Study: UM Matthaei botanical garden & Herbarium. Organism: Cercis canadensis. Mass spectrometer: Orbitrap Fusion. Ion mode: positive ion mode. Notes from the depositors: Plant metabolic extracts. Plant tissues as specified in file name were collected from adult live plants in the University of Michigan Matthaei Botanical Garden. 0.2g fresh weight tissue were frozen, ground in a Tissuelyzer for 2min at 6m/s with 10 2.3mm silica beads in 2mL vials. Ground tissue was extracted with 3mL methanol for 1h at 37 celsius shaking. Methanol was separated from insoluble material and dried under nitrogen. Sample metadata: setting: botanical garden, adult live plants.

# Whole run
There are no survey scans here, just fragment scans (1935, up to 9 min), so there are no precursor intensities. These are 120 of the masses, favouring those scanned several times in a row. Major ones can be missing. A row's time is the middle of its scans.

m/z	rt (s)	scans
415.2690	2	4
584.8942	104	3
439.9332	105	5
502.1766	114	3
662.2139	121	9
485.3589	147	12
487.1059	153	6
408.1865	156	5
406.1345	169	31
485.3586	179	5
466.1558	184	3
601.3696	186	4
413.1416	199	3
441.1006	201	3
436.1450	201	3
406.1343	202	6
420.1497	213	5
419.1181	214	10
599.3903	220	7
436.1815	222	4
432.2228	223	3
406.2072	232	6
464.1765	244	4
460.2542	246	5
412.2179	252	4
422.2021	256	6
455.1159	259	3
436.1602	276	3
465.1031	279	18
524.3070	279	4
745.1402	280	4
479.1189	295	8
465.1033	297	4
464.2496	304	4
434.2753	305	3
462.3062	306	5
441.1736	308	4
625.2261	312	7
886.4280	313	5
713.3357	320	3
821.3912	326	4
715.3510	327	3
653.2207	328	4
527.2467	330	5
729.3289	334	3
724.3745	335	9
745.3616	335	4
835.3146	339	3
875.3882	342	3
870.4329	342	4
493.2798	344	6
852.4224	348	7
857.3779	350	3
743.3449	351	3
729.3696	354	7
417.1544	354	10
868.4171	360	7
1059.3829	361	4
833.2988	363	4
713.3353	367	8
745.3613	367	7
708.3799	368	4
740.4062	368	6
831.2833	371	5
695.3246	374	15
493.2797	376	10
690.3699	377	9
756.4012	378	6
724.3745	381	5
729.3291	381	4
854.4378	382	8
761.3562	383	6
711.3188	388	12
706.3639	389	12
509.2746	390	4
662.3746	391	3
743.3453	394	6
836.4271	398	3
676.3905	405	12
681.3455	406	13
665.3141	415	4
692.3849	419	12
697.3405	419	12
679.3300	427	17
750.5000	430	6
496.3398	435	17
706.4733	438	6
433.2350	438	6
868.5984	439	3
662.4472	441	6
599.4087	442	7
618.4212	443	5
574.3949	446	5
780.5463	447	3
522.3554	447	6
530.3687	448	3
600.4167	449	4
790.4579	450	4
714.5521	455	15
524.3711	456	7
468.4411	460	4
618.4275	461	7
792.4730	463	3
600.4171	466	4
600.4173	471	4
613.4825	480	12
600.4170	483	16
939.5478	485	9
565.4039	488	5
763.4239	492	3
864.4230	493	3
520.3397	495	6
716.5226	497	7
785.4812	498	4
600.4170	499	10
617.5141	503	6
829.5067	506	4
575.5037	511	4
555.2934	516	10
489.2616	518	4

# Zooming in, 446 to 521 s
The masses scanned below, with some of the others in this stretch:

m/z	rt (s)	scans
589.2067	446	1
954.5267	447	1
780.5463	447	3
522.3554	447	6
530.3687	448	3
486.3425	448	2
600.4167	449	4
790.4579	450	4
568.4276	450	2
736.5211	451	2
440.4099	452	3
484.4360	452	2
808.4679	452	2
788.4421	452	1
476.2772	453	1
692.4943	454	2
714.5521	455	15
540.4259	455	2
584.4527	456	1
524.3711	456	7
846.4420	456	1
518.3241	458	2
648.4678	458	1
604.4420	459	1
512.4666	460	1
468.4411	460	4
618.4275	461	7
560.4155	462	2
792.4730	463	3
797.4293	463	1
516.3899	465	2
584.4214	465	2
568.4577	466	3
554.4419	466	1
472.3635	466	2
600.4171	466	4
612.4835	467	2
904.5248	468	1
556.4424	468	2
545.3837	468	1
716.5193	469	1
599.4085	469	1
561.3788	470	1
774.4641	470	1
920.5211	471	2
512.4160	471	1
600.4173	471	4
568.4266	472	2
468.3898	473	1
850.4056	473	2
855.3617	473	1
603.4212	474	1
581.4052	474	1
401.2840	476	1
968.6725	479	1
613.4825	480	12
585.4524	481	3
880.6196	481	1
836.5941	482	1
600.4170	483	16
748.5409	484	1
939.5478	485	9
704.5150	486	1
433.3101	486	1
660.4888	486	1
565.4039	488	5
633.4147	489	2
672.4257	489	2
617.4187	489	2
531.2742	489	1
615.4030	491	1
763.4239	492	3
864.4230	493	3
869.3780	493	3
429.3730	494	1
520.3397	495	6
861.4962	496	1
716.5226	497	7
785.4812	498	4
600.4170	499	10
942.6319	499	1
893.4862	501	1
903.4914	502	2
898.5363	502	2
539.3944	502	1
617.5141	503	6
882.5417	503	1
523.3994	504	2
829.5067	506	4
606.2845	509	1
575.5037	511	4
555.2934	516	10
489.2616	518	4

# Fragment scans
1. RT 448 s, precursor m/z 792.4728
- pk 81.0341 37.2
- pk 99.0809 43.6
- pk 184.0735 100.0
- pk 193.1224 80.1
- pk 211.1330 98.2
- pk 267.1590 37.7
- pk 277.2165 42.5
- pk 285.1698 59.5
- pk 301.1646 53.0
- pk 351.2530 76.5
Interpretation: Low-mass fragments fit 99.0809 C6H11O+, 81.0341 C5H5O+. No formula scored well. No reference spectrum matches.

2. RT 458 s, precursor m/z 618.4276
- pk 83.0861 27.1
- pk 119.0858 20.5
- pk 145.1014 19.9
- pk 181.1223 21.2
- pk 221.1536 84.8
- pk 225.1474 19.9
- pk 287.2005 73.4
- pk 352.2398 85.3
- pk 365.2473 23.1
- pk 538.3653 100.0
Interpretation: Low-mass fragments fit 145.1014 C11H13+, 119.0858 C9H11+, 83.0861 C6H11+. No formula scored well. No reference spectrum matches.

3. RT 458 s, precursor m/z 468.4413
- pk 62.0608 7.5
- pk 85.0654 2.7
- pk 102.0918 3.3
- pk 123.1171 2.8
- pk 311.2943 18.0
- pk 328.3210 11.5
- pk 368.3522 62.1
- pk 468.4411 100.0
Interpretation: Ion formula C29H58NO3+; adduct and structure open.

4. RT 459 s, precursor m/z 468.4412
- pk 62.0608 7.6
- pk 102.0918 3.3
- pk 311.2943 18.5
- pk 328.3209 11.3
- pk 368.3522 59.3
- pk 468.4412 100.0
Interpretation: Ion formula C29H58NO3+; adduct and structure open.

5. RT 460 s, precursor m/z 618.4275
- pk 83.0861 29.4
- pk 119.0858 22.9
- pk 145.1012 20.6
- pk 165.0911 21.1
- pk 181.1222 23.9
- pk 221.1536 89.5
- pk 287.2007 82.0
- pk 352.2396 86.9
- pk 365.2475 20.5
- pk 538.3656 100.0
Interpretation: Low-mass fragments fit 145.1012 C11H13+, 119.0858 C9H11+, 83.0861 C6H11+. No formula scored well. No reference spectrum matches.

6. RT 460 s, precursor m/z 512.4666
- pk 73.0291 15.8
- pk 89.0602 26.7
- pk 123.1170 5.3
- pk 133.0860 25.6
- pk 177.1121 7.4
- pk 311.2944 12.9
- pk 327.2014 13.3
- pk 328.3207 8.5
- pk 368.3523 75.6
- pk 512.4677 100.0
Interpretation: Best ion formula, uncertain: C31H62NO4+.

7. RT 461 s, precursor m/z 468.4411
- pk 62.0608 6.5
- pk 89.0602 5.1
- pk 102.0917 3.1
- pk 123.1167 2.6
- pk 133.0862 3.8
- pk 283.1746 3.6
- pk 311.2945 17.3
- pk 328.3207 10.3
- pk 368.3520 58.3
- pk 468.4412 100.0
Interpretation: Ion formula C29H58NO3+; adduct and structure open.

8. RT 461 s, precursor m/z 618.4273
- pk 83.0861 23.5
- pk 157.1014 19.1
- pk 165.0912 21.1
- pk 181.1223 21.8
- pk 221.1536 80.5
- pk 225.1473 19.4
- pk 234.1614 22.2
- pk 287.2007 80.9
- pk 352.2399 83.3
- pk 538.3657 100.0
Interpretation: Low-mass fragments fit 157.1014 C12H13+, 83.0861 C6H11+. No formula scored well. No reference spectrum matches.

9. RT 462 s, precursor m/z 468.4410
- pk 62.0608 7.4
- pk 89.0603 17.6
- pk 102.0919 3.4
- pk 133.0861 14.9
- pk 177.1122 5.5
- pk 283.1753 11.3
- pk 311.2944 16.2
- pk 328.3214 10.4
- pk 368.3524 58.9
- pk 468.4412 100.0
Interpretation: Ion formula C29H58NO3+; adduct and structure open.

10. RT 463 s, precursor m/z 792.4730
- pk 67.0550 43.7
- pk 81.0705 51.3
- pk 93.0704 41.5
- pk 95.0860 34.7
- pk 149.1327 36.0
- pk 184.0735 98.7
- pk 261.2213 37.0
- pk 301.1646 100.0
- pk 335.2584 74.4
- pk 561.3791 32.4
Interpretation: Low-mass fragments fit 149.1327 C11H17+, 95.0860 C7H11+, 93.0704 C7H9+, 81.0705 C6H9+, 67.0550 C5H7+. No formula scored well. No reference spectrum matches.

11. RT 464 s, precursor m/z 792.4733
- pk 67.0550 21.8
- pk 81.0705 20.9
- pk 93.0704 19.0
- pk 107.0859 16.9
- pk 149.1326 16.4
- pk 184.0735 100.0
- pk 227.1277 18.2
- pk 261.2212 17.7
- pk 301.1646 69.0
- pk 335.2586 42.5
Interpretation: Low-mass fragments fit 149.1326 C11H17+, 107.0859 C8H11+, 93.0704 C7H9+, 81.0705 C6H9+. No formula scored well. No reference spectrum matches.

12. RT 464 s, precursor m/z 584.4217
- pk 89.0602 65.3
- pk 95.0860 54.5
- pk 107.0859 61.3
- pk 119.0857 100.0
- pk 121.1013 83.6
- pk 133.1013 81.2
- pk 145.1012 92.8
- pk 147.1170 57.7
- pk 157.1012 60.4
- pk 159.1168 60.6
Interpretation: Low-mass fragments fit 147.1170 C11H15+, 145.1012 C11H13+, 133.1013 C10H13+, 121.1013 C9H13+, 119.0857 C9H11+, 107.0859 C8H11+, 95.0860 C7H11+, 89.0602 C4H9O2+. No formula scored well. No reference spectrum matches.

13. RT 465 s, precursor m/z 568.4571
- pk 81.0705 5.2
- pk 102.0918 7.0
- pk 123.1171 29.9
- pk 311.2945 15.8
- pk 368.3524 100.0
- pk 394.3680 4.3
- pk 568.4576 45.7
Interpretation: Ion formula C33H62NO6+; adduct and structure open.

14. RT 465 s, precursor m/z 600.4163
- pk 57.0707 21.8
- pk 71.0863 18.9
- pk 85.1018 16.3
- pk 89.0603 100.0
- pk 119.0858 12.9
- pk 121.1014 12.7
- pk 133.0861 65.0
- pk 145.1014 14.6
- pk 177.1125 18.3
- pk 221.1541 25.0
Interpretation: Low-mass fragments fit 145.1014 C11H13+, 133.0861 C6H13O3+, 121.1014 C9H13+, 119.0858 C9H11+, 89.0603 C4H9O2+, 85.1018 C6H13+, 71.0863 C5H11+. No formula scored well. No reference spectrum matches.

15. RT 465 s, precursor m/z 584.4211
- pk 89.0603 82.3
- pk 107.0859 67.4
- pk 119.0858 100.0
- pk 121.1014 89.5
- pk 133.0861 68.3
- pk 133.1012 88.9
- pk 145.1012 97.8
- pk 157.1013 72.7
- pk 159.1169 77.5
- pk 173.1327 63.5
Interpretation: Low-mass fragments fit 173.1327 C13H17+, 145.1012 C11H13+, 133.1012 C10H13+, 133.0861 C6H13O3+, 121.1014 C9H13+, 119.0858 C9H11+, 107.0859 C8H11+, 89.0603 C4H9O2+. No formula scored well. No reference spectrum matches.

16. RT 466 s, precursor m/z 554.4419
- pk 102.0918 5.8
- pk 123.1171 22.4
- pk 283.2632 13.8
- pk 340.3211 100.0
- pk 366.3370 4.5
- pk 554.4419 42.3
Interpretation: Ion formula C32H60NO6+; adduct and structure open.

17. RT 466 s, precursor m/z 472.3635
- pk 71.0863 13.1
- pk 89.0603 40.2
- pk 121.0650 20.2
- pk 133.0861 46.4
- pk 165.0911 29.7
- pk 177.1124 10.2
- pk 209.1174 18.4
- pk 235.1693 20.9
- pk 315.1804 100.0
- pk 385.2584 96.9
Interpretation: Best ion formula, uncertain: C26H50NO6+.
Peak formulas, by exact mass:
  71.0863 C5H11+
  121.0650 C8H9O+
  165.0911 C10H13O2+
  209.1174 C12H17O3+
  235.1693 C15H23O2+
  315.1804 C16H27O6+ loss of C10H23N

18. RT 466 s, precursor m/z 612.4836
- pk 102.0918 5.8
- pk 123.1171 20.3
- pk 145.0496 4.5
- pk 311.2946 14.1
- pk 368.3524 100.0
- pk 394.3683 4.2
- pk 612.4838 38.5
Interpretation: Best ion formula, uncertain: C35H66NO7+.

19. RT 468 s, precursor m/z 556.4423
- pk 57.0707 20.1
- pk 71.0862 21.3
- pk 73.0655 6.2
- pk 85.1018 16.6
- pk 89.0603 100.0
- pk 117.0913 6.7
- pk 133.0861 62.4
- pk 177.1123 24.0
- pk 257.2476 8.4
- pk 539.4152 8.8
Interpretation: [M+NH4]+ of C28H58O9; a weak lead is Octaethylene glycol monododecyl ether, CCCCCCCCCCCCOCCOCCOCCOCCOCCOCCOCCOCCO or something close to it. Class: Organooxygen compounds.
Peak formulas, by exact mass:
  57.0707 C4H9+
  71.0862 C5H11+
  73.0655 C4H9O+
  85.1018 C6H13+
  89.0603 C4H9O2+
  117.0913 C6H13O2+
  133.0861 C6H13O3+
  177.1123 C8H17O4+
  257.2476 C16H33O2+

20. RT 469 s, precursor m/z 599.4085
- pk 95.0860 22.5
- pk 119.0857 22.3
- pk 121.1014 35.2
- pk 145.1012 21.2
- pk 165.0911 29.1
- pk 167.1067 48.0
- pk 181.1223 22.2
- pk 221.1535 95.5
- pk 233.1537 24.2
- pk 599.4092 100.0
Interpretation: Best ion formula, uncertain: C40H55O4+.
Peak formulas, by exact mass:
  95.0860 C7H11+
  119.0857 C9H11+
  121.1014 C9H13+
  145.1012 C11H13+
  165.0911 C10H13O2+
  167.1067 C10H15O2+
  181.1223 C11H17O2+
  221.1535 C14H21O2+
  233.1537 C15H21O2+
  599.4092 C40H55O4+ (precursor)

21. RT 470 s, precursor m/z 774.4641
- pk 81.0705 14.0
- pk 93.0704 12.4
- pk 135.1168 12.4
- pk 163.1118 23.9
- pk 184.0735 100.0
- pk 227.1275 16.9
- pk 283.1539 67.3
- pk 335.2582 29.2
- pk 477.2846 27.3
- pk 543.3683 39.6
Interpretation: Low-mass fragments fit 93.0704 C7H9+, 81.0705 C6H9+. No formula scored well. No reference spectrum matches.

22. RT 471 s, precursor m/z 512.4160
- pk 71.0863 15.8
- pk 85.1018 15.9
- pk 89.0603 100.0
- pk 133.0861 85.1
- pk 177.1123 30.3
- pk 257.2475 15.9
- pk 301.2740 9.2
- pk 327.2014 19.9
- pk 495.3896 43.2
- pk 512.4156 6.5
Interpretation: [M+NH4]+ of C26H54O8; a weak lead is Dodecylheptaglycol, CCCCCCCCCCCCOCCOCCOCCOCCOCCOCCOCCO or something close to it. Class: Organooxygen compounds.
Peak formulas, by exact mass:
  71.0863 C5H11+
  85.1018 C6H13+
  89.0603 C4H9O2+
  133.0861 C6H13O3+
  177.1123 C8H17O4+
  257.2475 C16H33O2+
  495.3896 C26H55O8+ loss of NH3
  512.4156 C26H58NO8+ (precursor)

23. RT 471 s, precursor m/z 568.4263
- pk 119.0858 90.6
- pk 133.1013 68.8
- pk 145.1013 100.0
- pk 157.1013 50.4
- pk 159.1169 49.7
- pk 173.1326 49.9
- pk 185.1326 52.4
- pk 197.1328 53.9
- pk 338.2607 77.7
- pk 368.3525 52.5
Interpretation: Low-mass fragments fit 173.1326 C13H17+, 159.1169 C12H15+, 157.1013 C12H13+, 145.1013 C11H13+, 133.1013 C10H13+, 119.0858 C9H11+. Tentative formulas, best first: C38H54N3O+, score 0.28. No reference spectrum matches.

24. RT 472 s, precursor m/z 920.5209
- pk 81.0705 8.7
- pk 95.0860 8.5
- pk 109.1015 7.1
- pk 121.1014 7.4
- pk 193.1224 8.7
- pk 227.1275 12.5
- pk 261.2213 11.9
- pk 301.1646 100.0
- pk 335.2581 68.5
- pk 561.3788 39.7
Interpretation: Best ion formula, uncertain: C45H78NO18+.

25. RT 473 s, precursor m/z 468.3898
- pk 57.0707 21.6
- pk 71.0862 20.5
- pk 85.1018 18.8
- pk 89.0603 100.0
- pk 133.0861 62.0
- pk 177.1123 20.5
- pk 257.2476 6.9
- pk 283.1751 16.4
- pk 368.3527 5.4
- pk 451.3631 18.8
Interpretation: [M+NH4]+ of C24H50O7; a weak lead is Hexaethylene glycol monododecyl ether, CCCCCCCCCCCCOCCOCCOCCOCCOCCOCCO or something close to it. Class: Organooxygen compounds.
Peak formulas, by exact mass:
  57.0707 C4H9+
  71.0862 C5H11+
  85.1018 C6H13+
  257.2476 C16H33O2+
  368.3527 C23H46NO2+

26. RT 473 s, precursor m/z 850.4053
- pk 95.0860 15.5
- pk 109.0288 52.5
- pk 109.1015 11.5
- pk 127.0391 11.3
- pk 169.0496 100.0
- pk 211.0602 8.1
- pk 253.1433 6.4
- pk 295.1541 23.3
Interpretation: C39H64NO19+; most likely C39H60O19 as [M+NH4]+. No structure assigned. This ion alone may not settle the call.
Peak formulas, by exact mass:
  95.0860 C7H11+
  109.0288 C6H5O2+
  109.1015 C8H13+
  127.0391 C6H7O3+
  169.0496 C8H9O4+
  211.0602 C10H11O5+

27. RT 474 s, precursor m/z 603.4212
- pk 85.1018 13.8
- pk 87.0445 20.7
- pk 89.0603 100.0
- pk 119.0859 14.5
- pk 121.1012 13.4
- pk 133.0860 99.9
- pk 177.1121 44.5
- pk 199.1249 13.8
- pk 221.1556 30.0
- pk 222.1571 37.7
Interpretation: Low-mass fragments fit 133.0860 C6H13O3+, 121.1012 C9H13+, 119.0859 C9H11+, 89.0603 C4H9O2+, 87.0445 C4H7O2+, 85.1018 C6H13+. No formula scored well. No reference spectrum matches.

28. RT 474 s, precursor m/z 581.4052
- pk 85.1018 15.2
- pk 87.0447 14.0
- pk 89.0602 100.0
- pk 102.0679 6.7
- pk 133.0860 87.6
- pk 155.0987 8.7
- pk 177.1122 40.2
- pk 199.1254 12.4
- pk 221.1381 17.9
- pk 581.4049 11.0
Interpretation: Low-mass fragments fit 133.0860 C6H13O3+, 89.0602 C4H9O2+, 87.0447 C4H7O2+, 85.1018 C6H13+. No formula scored well. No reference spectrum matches.

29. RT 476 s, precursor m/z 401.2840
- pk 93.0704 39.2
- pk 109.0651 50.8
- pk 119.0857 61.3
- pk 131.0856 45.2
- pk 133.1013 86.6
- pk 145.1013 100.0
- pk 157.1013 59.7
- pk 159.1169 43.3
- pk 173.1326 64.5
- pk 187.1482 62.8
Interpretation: Tentative formulas, best first: C29H37O+, score 0.74. Under C29H37O+: assigned product ions: 187.1482 C14H19+, 173.1326 C13H17+, 159.1169 C12H15+, 157.1013 C12H13+, 145.1013 C11H13+, 133.1013 C10H13+, 131.0856 C10H11+, 119.0857 C9H11+, 109.0651 C7H9O+, 93.0704 C7H9+. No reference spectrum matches.

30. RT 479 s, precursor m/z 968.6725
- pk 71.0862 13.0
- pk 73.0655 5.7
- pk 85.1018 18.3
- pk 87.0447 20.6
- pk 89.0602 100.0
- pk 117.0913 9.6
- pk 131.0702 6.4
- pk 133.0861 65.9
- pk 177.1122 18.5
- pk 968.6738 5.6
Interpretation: C46H98NO19+; most likely C46H94O19 as [M+NH4]+. No structure assigned.
Peak formulas, by exact mass:
  71.0862 C5H11+
  73.0655 C4H9O+
  85.1018 C6H13+
  87.0447 C4H7O2+
  89.0602 C4H9O2+
  117.0913 C6H13O2+
  131.0702 C6H11O3+
  133.0861 C6H13O3+
  177.1122 C8H17O4+
  968.6738 C46H98NO19+ (precursor)

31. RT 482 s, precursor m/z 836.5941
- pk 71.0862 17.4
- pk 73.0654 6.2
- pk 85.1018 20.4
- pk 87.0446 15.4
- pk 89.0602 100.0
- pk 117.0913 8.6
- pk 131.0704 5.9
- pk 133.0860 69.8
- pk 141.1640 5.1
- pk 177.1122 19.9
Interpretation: [M+NH4]+ of C40H82O16; a weak lead is CCCCCCCCCCOCCOCCOCCOCCOCCOCCOCCOCCOCCOCCOCCOCCOCCOCCOCCO or something close to it. Class: Organooxygen compounds.
Peak formulas, by exact mass:
  71.0862 C5H11+
  73.0654 C4H9O+
  85.1018 C6H13+
  87.0446 C4H7O2+
  89.0602 C4H9O2+
  117.0913 C6H13O2+
  131.0704 C6H11O3+
  133.0860 C6H13O3+
  141.1640 C10H21+
  177.1122 C8H17O4+
Possible structures for C40H82O16 [M+NH4]+ (probability):
  43% CCCCCCCCCCOCCOCCOCCOCCOCCOCCOCCOCCOCCOCCOCCOCCOCCOCCOCCO
  57% none of these

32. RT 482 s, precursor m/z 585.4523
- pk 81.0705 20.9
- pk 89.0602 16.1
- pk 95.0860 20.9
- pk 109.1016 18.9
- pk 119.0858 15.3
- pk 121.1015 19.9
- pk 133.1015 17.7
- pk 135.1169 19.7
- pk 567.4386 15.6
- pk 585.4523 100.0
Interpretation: Best ion formula, uncertain: C37H61O5+.
Peak formulas, by exact mass:
  81.0705 C6H9+
  95.0860 C7H11+
  109.1016 C8H13+
  119.0858 C9H11+
  121.1015 C9H13+
  133.1015 C10H13+
  135.1169 C10H15+
  585.4523 C37H61O5+ (precursor)

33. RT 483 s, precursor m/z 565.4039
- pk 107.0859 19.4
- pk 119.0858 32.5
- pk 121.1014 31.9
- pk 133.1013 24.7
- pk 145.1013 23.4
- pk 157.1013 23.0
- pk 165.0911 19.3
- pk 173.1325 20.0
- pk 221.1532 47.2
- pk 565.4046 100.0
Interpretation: Ion formula C40H53O2+; adduct and structure open.
Peak formulas, by exact mass:
  107.0859 C8H11+
  119.0858 C9H11+
  121.1014 C9H13+
  133.1013 C10H13+
  145.1013 C11H13+
  157.1013 C12H13+
  165.0911 C10H13O2+
  173.1325 C13H17+
  565.4046 C40H53O2+ (precursor)

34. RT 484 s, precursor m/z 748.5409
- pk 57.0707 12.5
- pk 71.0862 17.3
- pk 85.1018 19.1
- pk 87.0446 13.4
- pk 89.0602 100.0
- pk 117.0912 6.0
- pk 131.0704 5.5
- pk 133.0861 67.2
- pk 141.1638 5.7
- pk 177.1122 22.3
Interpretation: [M+NH4]+ of C36H74O14; a weak lead is CCCCCCCCCCOCCOCCOCCOCCOCCOCCOCCOCCOCCOCCOCCOCCOCCO or something close to it. Class: Organooxygen compounds.
Peak formulas, by exact mass:
  57.0707 C4H9+
  71.0862 C5H11+
  85.1018 C6H13+
  87.0446 C4H7O2+
  89.0602 C4H9O2+
  117.0912 C6H13O2+
  131.0704 C6H11O3+
  133.0861 C6H13O3+
  141.1638 C10H21+
  177.1122 C8H17O4+

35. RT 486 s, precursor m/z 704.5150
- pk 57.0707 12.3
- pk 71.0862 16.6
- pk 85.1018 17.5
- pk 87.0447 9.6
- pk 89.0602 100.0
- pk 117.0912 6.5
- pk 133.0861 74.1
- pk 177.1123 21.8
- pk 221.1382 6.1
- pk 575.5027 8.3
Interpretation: [M+NH4]+ of C34H70O13; a weak lead is CCCCCCCCCCOCCOCCOCCOCCOCCOCCOCCOCCOCCOCCOCCOCCO or something close to it. Class: Organooxygen compounds.
Peak formulas, by exact mass:
  57.0707 C4H9+
  71.0862 C5H11+
  85.1018 C6H13+
  87.0447 C4H7O2+
  89.0602 C4H9O2+
  117.0912 C6H13O2+
  133.0861 C6H13O3+
  177.1123 C8H17O4+

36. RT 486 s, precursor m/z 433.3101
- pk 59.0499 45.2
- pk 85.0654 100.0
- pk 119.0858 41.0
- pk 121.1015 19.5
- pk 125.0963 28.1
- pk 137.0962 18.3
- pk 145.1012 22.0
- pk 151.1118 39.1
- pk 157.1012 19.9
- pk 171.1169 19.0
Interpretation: Best ion formula, uncertain: C30H41O2+. Class: Prenol lipids.
Peak formulas, by exact mass:
  59.0499 C3H7O+
  85.0654 C5H9O+
  119.0858 C9H11+
  121.1015 C9H13+
  125.0963 C8H13O+
  137.0962 C9H13O+
  145.1012 C11H13+
  151.1118 C10H15O+
  157.1012 C12H13+
  171.1169 C13H15+
Possible structures for C30H42O3 [M+H-H2O]+ (probability):
  6% CC(C=CC=C(C)C=CC1=C(C)CC(O)CC1(C)C)=CC=CC=C(C)C=CC(=O)C(C)(C)O
  5% CC(C=CC=C(C)C=CC12OC1(C)CC(O)CC2(C)C)=CC=CC=C(C)C=CC=C(C)CO (in silico)
  89% none of these

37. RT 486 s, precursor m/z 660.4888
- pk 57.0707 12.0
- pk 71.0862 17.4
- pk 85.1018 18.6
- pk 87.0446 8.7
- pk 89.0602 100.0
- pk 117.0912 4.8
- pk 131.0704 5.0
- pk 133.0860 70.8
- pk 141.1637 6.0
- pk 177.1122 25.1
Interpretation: [M+NH4]+ of C32H66O12; a weak lead is CCCCCCCCCCOCCOCCOCCOCCOCCOCCOCCOCCOCCOCCOCCO or something close to it. Class: Organooxygen compounds.
Peak formulas, by exact mass:
  57.0707 C4H9+
  71.0862 C5H11+
  85.1018 C6H13+
  87.0446 C4H7O2+
  89.0602 C4H9O2+
  117.0912 C6H13O2+
  131.0704 C6H11O3+
  133.0860 C6H13O3+
  141.1637 C10H21+
  177.1122 C8H17O4+

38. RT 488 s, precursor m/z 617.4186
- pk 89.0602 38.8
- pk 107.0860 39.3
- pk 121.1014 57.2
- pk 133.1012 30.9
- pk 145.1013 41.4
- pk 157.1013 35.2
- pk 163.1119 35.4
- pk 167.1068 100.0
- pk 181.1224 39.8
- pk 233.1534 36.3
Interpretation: Best ion formula, uncertain: C40H57O5+. This ion alone may not settle the call.
Peak formulas, by exact mass:
  107.0860 C8H11+
  121.1014 C9H13+
  133.1012 C10H13+
  145.1013 C11H13+
  157.1013 C12H13+
  163.1119 C11H15O+
  167.1068 C10H15O2+
  181.1224 C11H17O2+

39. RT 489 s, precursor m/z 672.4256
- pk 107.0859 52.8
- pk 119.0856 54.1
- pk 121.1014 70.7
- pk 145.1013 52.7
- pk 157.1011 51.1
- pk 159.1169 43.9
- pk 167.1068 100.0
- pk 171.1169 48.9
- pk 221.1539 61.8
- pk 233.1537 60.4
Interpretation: Low-mass fragments fit 159.1169 C12H15+, 145.1013 C11H13+, 121.1014 C9H13+, 119.0856 C9H11+, 107.0859 C8H11+. No formula scored well. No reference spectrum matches.

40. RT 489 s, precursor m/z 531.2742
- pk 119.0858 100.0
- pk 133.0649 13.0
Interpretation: Tentative formulas, best first: C33H39O6+, score 0.79. Under C33H39O6+: fragments: 133.0649 C9H9O+, 119.0858 C9H11+. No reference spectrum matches.

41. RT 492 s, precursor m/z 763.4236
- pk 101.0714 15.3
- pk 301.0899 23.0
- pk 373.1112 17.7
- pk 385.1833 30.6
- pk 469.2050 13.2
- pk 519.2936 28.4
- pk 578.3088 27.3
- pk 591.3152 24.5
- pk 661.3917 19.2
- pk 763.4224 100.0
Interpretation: C39H64NaO13+; most likely C39H64O13 as [M+Na]+. No structure assigned.
Peak formulas, by exact mass:
  301.0899 C11H18NaO8+
  373.1112 C14H22NaO10+
  469.2050 C21H34NaO10+
  519.2936 C27H44NaO8+
  578.3088 C29H47NaO10+•
  591.3152 C30H48NaO10+ loss of C9H16O3
  763.4224 C39H64NaO13+ (precursor)

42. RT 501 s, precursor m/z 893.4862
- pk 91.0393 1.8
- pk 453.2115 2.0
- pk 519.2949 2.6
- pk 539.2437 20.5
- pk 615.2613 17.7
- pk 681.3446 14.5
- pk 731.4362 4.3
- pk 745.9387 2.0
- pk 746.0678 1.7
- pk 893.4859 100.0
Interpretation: Mass differences fit C6H10O5 to 731.4362. Low-mass fragments fit 91.0393 C3H7O3+. No formula scored well. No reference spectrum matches.

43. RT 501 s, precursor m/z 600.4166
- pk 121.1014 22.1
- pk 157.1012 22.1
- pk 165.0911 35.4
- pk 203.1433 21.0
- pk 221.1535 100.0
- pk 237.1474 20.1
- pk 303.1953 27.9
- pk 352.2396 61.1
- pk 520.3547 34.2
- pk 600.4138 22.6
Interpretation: Low-mass fragments fit 121.1014 C9H13+. No formula scored well. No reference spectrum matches.

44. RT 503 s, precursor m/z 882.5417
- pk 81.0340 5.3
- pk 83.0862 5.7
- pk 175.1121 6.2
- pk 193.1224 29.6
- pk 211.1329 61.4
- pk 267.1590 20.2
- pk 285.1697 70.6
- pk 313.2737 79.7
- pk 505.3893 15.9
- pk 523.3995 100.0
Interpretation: C43H80NO17+; most likely C43H76O17 as [M+NH4]+. No structure assigned.

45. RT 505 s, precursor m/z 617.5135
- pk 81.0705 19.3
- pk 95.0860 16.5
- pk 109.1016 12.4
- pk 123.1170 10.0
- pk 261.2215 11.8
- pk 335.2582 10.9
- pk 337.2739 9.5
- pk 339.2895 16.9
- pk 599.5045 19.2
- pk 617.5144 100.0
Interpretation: Best ion formula, uncertain: C39H69O5+.
Peak formulas, by exact mass:
  81.0705 C6H9+
  95.0860 C7H11+
  109.1016 C8H13+
  123.1170 C9H15+
  261.2215 C18H29O+
  599.5045 C39H67O4+ loss of H2O
  617.5144 C39H69O5+ (precursor)

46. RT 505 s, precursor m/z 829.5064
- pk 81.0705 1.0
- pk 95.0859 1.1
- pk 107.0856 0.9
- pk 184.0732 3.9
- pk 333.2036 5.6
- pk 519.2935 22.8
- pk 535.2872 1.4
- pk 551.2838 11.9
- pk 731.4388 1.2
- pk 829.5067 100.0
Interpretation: Best ion formula, uncertain: C45H74NaO12+. A better scan would help confirm this.
Peak formulas, by exact mass:
  81.0705 C6H9+
  95.0859 C7H11+
  107.0856 C8H11+
  519.2935 C27H44NaO8+
  551.2838 C27H44NaO10+
  829.5067 C45H74NaO12+ (precursor)

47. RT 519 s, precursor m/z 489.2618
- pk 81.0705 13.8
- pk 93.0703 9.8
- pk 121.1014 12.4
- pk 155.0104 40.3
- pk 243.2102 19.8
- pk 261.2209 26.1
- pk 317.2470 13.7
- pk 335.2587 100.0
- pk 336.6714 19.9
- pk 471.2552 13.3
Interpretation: Best ion formula, uncertain: C24H42O8P+. Class: Glycerophospholipids.
Peak formulas, by exact mass:
  81.0705 C6H9+
  93.0703 C7H9+
  121.1014 C9H13+
  155.0104 C3H8O5P+
  335.2587 C21H35O3+ loss of C3H7O5P

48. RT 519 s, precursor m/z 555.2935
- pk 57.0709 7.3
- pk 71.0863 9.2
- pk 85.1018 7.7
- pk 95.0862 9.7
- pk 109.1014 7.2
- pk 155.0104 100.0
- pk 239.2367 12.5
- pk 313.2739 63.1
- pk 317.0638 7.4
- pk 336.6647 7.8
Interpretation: Likely the lipid LPI 16:0 (C25H49O12P, [M+H-H2O]+).
Peak formulas, by exact mass:
  57.0709 C4H9+
  71.0863 C5H11+
  85.1018 C6H13+
  95.0862 C7H11+
  109.1014 C8H13+
  155.0104 C3H8O5P+
  317.0638 C9H18O10P+

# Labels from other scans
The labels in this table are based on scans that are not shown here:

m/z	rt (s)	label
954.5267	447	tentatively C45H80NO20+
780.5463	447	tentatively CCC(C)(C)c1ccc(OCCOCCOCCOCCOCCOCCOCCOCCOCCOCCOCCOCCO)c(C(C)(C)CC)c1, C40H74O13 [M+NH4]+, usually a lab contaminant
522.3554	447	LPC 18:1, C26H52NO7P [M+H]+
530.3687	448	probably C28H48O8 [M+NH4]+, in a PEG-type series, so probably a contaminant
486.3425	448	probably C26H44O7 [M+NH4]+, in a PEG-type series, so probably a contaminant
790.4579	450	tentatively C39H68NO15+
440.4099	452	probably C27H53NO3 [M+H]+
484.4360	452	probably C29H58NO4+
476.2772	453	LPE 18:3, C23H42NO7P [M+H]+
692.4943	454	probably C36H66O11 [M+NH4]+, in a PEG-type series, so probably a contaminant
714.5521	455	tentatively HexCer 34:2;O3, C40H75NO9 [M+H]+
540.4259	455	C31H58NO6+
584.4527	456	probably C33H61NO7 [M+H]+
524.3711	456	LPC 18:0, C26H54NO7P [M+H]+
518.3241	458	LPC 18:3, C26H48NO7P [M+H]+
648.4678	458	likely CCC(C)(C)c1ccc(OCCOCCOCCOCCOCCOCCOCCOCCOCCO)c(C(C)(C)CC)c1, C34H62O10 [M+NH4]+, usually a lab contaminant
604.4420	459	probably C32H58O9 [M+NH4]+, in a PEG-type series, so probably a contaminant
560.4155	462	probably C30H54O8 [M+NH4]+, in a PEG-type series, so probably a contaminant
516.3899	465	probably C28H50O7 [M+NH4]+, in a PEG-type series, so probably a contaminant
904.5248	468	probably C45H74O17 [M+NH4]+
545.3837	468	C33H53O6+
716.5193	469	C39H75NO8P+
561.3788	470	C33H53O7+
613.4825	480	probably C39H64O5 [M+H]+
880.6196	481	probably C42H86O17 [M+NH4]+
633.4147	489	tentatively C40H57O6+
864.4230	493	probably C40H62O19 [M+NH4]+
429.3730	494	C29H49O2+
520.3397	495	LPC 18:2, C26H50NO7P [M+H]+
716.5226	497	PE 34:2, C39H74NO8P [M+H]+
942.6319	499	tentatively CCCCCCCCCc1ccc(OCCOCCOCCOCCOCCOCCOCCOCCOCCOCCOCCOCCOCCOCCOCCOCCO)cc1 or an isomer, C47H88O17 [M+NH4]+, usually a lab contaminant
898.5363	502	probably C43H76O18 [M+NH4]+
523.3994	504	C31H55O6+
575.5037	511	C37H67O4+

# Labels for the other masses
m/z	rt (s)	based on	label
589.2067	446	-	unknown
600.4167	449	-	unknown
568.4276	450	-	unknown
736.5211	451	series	probably an ethoxylated polymer, in a series 44.026 Da apart in neutral mass
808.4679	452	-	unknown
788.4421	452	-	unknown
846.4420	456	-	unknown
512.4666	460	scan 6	tentatively C31H62NO4+
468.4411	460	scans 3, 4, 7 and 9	probably C29H58NO3+
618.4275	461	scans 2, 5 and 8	unknown
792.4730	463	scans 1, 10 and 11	unknown
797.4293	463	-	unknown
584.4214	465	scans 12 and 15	unknown
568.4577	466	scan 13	probably C33H62NO6+
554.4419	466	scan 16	probably C32H60NO6+
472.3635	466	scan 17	tentatively C26H50NO6+, in a PEG-type series, so probably a contaminant
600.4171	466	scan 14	unknown
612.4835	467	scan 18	tentatively C35H66NO7+
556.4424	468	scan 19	tentatively Octaethylene glycol monododecyl ether or an isomer, C28H58O9 [M+NH4]+, usually a lab contaminant
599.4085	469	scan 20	tentatively C40H55O4+
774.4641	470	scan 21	unknown
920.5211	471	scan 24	tentatively C45H78NO18+
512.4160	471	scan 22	tentatively Dodecylheptaglycol or an isomer, C26H54O8 [M+NH4]+, usually a lab contaminant
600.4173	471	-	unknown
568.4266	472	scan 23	unknown
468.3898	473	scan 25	tentatively Hexaethylene glycol monododecyl ether or an isomer, C24H50O7 [M+NH4]+, usually a lab contaminant
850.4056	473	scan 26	probably C39H60O19 [M+NH4]+
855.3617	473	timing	probably [M+Na]+ of the molecule that gives 850.4056 (C39H60O19)
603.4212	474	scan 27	unknown
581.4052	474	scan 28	unknown
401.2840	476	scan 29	unknown
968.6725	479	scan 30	probably C46H94O19 [M+NH4]+
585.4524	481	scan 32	tentatively C37H61O5+
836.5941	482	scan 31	tentatively CCCCCCCCCCOCCOCCOCCOCCOCCOCCOCCOCCOCCOCCOCCOCCOCCOCCOCCO or an isomer, C40H82O16 [M+NH4]+, usually a lab contaminant
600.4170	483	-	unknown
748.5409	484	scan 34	tentatively CCCCCCCCCCOCCOCCOCCOCCOCCOCCOCCOCCOCCOCCOCCOCCOCCO or an isomer, C36H74O14 [M+NH4]+, usually a lab contaminant
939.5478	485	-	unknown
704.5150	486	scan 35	tentatively CCCCCCCCCCOCCOCCOCCOCCOCCOCCOCCOCCOCCOCCOCCOCCO or an isomer, C34H70O13 [M+NH4]+, usually a lab contaminant
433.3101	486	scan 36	tentatively C30H41O2+
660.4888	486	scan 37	tentatively CCCCCCCCCCOCCOCCOCCOCCOCCOCCOCCOCCOCCOCCOCCO or an isomer, C32H66O12 [M+NH4]+, usually a lab contaminant
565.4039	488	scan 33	C40H53O2+
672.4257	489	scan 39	unknown
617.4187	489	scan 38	tentatively C40H57O5+
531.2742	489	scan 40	unknown
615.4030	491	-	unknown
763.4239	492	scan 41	probably C39H64O13 [M+Na]+
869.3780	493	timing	probably [M+Na]+ of the molecule that gives 864.4230 (C40H62O19)
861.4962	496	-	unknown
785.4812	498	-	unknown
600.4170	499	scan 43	unknown
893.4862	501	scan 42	unknown
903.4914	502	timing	probably [M+Na]+ of the molecule that gives 898.5363 (C43H76O18)
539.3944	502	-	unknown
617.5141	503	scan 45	tentatively C39H69O5+
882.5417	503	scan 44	probably C43H76O17 [M+NH4]+
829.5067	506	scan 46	tentatively C45H74NaO12+
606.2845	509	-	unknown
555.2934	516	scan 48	likely LPI 16:0, C25H49O12P [M+H-H2O]+
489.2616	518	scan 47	tentatively C24H42O8P+

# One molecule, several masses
- At 473 s, 2 masses probably come from one molecule, C39H60O19: 850.4056 [M+NH4]+ and 855.3617 [M+Na]+.
- At 493 s, 2 masses probably come from one molecule, C40H62O19: 864.4230 [M+NH4]+ and 869.3780 [M+Na]+.
- At 502 s, 2 masses probably come from one molecule, C43H76O18: 898.5363 [M+NH4]+ and 903.4914 [M+Na]+.